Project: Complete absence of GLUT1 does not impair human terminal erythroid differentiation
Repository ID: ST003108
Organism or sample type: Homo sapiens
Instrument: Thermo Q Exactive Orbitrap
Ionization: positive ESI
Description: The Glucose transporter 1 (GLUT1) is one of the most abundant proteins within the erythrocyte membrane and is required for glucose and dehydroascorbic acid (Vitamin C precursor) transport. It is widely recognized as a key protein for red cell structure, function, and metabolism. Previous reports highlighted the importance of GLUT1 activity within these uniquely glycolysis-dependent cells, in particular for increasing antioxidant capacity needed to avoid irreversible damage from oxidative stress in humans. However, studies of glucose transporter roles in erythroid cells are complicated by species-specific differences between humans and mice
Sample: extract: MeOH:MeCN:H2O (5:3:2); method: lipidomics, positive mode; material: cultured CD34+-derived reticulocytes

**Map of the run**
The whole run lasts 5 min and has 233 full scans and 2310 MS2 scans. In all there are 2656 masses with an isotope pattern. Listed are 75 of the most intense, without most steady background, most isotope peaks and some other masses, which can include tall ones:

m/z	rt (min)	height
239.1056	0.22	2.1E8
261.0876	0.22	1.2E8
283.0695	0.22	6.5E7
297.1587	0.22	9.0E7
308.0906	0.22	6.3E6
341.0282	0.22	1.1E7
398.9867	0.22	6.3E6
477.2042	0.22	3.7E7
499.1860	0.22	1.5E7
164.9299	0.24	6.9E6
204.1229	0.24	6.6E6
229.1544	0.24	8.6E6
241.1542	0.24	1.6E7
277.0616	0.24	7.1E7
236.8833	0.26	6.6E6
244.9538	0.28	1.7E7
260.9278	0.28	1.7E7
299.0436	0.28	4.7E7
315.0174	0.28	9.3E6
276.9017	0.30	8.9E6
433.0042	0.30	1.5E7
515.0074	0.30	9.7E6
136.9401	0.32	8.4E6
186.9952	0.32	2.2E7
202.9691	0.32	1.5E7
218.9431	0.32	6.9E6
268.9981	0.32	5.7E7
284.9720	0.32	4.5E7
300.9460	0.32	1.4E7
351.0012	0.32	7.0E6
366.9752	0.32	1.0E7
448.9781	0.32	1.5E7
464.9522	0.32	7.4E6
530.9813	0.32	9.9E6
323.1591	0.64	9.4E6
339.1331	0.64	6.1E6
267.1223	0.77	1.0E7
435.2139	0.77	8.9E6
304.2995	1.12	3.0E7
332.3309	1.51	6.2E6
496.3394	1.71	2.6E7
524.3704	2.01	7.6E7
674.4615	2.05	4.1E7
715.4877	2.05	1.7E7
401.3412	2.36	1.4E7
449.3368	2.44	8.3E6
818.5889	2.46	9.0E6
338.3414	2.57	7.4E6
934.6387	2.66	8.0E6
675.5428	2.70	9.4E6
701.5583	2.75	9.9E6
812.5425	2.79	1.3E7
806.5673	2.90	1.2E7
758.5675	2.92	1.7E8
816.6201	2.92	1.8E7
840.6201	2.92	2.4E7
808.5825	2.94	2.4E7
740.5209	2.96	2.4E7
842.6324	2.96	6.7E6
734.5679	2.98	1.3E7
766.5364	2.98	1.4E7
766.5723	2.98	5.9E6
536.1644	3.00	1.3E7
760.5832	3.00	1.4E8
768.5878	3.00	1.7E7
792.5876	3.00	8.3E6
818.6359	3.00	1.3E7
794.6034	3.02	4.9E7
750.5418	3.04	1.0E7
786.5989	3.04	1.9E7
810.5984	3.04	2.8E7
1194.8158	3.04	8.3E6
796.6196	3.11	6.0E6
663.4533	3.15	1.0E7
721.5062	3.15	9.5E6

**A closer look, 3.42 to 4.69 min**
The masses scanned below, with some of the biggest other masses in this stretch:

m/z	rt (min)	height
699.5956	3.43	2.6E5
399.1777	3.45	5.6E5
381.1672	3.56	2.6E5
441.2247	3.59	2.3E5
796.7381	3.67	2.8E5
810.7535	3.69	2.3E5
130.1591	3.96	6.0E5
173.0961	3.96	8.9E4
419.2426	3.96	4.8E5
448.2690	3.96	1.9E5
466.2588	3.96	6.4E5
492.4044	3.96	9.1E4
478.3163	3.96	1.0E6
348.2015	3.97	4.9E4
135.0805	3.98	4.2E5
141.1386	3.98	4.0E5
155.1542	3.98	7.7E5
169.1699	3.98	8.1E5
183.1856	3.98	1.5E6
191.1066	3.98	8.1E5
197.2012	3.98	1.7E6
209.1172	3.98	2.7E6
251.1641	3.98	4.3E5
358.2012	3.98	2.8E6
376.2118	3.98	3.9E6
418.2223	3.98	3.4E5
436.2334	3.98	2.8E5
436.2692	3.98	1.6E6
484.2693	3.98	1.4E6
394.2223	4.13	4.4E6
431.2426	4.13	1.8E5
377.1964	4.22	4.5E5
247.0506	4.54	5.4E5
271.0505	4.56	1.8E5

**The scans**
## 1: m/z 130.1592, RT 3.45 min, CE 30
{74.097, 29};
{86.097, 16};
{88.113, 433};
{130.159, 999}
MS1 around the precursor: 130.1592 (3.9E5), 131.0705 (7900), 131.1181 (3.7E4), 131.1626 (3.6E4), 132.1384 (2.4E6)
Composition C8H20N+; not identified further. (p = 1.00). Likely class: Organonitrogen compounds.
Annotated peaks:
  m/z 74.097 C4H12N+ loss of C4H8
  m/z 88.113 C5H14N+ loss of C3H6
  m/z 130.159 C8H20N+ precursor

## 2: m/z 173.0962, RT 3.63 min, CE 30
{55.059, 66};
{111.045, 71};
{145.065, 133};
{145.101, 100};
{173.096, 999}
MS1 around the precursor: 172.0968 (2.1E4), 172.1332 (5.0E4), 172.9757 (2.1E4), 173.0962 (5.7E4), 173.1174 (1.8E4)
Tentative composition C12H13O+. Possibly formed in the source. (p = 0.83) The spectrum may be mixed.
Annotated peaks:
  m/z 145.065 C10H9O+ loss of C2H4
  m/z 145.101 C11H13+ loss of CO
  m/z 173.096 C12H13O+ precursor

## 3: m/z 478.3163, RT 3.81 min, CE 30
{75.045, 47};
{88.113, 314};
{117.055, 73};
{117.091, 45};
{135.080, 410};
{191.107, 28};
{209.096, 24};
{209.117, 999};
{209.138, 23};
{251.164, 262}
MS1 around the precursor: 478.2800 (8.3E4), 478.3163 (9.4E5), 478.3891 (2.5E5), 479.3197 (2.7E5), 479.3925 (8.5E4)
Tentative composition C27H44NO6+. (p = 0.81). Likely class: Benzene and substituted derivatives.
Annotated peaks:
  m/z 75.045 C3H7O2+
  m/z 117.055 C5H9O3+
  m/z 117.091 C6H13O2+
  m/z 135.080 C9H11O+
  m/z 209.117 C12H17O3+

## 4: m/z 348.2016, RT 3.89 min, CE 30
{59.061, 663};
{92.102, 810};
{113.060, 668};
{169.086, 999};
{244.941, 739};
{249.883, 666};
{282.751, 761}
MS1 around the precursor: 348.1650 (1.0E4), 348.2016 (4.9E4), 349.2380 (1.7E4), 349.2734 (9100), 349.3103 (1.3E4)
Tentative composition C16H30NO7+. This scan alone may not settle the call. Much of the strong signal is not assigned to this ion.

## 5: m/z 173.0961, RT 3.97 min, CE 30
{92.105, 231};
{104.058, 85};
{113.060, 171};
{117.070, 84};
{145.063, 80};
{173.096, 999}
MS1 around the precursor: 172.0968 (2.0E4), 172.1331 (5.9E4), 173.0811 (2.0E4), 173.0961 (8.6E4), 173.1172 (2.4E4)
Tentative composition C12H13O+. This scan alone may not settle the call. The spectrum may be mixed.

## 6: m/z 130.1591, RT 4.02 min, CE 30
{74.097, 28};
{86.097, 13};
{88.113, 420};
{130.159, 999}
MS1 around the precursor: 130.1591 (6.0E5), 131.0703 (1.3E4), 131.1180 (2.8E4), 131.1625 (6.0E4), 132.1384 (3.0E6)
Composition C8H20N+; not identified further. (p = 1.00). Likely class: Organonitrogen compounds.
Annotated peaks:
  m/z 74.097 C4H12N+ loss of C4H8
  m/z 88.113 C5H14N+ loss of C3H6
  m/z 130.159 C8H20N+ precursor

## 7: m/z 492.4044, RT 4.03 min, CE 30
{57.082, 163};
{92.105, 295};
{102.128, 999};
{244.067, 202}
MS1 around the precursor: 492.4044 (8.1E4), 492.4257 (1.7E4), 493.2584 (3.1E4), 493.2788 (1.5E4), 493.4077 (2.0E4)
Tentative composition C30H54NO4+. This scan alone may not settle the call. (p = 0.86).
Annotated peaks:
  m/z 102.128 C6H16N+

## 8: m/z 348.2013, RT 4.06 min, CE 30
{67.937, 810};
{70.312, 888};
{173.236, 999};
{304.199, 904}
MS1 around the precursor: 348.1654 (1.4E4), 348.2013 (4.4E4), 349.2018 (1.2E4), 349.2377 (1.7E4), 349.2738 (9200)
Tentative composition C16H30NO7+. This scan alone may not settle the call. Much of the strong signal is not assigned to this ion.

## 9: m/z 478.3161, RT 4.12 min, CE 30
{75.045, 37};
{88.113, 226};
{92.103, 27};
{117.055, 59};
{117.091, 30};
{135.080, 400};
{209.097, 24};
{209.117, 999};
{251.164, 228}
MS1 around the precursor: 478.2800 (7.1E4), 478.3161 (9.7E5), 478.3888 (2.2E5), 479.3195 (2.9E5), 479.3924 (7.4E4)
Tentative composition C27H44NO6+. (p = 0.81). Likely class: Benzene and substituted derivatives.
Annotated peaks:
  m/z 117.055 C5H9O3+
  m/z 135.080 C9H11O+
  m/z 209.117 C12H17O3+

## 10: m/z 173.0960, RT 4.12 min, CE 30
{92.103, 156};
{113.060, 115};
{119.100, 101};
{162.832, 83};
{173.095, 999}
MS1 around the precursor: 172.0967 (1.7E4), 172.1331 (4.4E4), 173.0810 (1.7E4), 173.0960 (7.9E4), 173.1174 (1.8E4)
Tentative composition C12H13O+. This scan alone may not settle the call. The spectrum may be mixed.

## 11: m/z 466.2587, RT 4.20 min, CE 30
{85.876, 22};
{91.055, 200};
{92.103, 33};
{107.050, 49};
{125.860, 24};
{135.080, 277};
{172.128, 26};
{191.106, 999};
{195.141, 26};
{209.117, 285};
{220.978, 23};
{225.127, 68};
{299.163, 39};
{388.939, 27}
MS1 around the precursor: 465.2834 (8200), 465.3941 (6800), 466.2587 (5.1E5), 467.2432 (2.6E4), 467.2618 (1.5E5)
Ion C28H36NO5+, likely [M+NH4]+ of C28H32O5; structure open. (p = 0.93). Likely class: Benzene and substituted derivatives.
Annotated peaks:
  m/z 91.055 C7H7+
  m/z 107.050 C7H7O+
  m/z 135.080 C9H11O+
  m/z 191.106 C12H15O2+
  m/z 209.117 C12H17O3+
  m/z 225.127 C16H17O+
Possible structures for C28H32O5 [M+NH4]+ (probability):
  CC(C)(c1ccc(OCC(O)COCc2ccccc2)cc1)c1ccc(OCC2CO2)cc1 (in silico) (0.19)
  something else (0.81)

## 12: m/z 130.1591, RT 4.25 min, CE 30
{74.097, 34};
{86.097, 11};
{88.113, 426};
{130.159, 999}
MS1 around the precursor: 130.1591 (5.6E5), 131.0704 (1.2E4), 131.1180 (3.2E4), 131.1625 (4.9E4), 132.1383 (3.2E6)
Composition C8H20N+; not identified further. (p = 1.00). Likely class: Organonitrogen compounds.
Annotated peaks:
  m/z 74.097 C4H12N+ loss of C4H8
  m/z 88.113 C5H14N+ loss of C3H6
  m/z 130.159 C8H20N+ precursor

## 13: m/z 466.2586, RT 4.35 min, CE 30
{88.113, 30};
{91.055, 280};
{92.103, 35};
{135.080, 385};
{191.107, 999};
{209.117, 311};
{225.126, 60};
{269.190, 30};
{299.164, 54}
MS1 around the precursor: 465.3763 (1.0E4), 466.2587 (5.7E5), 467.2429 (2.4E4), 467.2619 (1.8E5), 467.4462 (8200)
Ion C28H36NO5+, likely [M+NH4]+ of C28H32O5; structure open. (p = 0.93). Likely class: Benzene and substituted derivatives.
Annotated peaks:
  m/z 91.055 C7H7+
  m/z 135.080 C9H11O+
  m/z 191.107 C12H15O2+
  m/z 209.117 C12H17O3+
Possible structures for C28H32O5 [M+NH4]+ (probability):
  CC(C)(c1ccc(OCC(O)COCc2ccccc2)cc1)c1ccc(OCC2CO2)cc1 (in silico) (0.19)
  something else (0.81)

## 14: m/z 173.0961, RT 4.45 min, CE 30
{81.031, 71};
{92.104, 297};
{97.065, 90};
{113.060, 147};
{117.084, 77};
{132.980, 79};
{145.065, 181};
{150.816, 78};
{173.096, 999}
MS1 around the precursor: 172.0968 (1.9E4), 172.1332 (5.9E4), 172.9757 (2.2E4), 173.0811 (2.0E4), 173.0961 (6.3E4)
Tentative composition C12H13O+. This scan alone may not settle the call. The spectrum may be mixed.

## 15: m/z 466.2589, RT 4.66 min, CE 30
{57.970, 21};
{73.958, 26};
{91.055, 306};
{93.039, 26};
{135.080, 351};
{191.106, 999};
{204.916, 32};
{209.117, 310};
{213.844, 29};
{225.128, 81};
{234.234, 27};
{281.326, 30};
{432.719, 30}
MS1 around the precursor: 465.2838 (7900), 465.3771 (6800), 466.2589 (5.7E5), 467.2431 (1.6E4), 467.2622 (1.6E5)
Ion C28H36NO5+, likely [M+NH4]+ of C28H32O5; structure open. (p = 0.93). Likely class: Benzene and substituted derivatives.
Annotated peaks:
  m/z 91.055 C7H7+
  m/z 135.080 C9H11O+
  m/z 191.106 C12H15O2+
  m/z 209.117 C12H17O3+
  m/z 225.128 C16H17O+
Possible structures for C28H32O5 [M+NH4]+ (probability):
  CC(C)(c1ccc(OCC(O)COCc2ccccc2)cc1)c1ccc(OCC2CO2)cc1 (in silico) (0.19)
  something else (0.81)

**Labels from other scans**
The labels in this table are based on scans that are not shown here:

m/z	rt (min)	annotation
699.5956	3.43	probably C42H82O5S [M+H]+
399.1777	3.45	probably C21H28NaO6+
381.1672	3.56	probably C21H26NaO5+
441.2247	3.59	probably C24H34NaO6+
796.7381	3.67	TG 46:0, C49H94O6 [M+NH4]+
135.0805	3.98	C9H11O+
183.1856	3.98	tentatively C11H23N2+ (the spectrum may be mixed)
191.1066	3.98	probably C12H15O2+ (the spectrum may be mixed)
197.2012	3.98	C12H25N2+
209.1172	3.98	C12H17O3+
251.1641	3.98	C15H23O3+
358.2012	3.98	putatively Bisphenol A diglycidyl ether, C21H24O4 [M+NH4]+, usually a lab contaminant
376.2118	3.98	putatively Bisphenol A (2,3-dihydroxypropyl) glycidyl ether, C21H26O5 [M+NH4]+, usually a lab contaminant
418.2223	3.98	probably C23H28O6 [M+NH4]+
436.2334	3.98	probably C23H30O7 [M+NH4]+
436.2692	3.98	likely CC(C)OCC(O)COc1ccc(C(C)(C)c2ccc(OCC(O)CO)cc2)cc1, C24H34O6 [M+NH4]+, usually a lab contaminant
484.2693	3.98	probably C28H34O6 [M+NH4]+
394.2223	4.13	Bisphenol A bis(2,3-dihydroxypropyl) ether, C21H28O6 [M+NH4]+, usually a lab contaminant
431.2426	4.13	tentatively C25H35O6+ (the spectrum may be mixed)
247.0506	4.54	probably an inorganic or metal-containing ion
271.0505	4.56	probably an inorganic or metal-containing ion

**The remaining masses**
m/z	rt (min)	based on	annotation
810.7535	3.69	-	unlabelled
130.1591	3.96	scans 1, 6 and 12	C8H20N+
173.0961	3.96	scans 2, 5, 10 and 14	tentatively C12H13O+ (the spectrum may be mixed)
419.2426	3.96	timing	probably [M+H]+ of the molecule that gives 436.2692 (C24H34O6), usually a lab contaminant
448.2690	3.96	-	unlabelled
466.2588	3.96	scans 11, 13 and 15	probably C28H32O5 [M+NH4]+
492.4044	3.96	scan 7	tentatively C30H54NO4+
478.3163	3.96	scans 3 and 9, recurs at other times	tentatively C27H44NO6+ (perhaps background, or a peak's tail)
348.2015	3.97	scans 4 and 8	tentatively C16H30NO7+ (the spectrum may be mixed)
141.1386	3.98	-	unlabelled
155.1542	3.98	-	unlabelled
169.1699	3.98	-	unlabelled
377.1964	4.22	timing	probably [M+H]+ of the molecule that gives 394.2223 (Bisphenol A bis(2,3-dihydroxypropyl) ether), usually a lab contaminant

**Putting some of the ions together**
- At 3.98 min, 2 masses probably come from one molecule, likely CC(C)OCC(O)COc1ccc(C(C)(C)c2ccc(OCC(O)CO)cc2)cc1 (C24H34O6), usually a lab contaminant: 436.2692 [M+NH4]+ and 419.2426 [M+H]+.
- At 4.13 min, 2 masses probably come from one molecule, Bisphenol A bis(2,3-dihydroxypropyl) ether (C21H28O6), usually a lab contaminant: 394.2223 [M+NH4]+ and 377.1964 [M+H]+.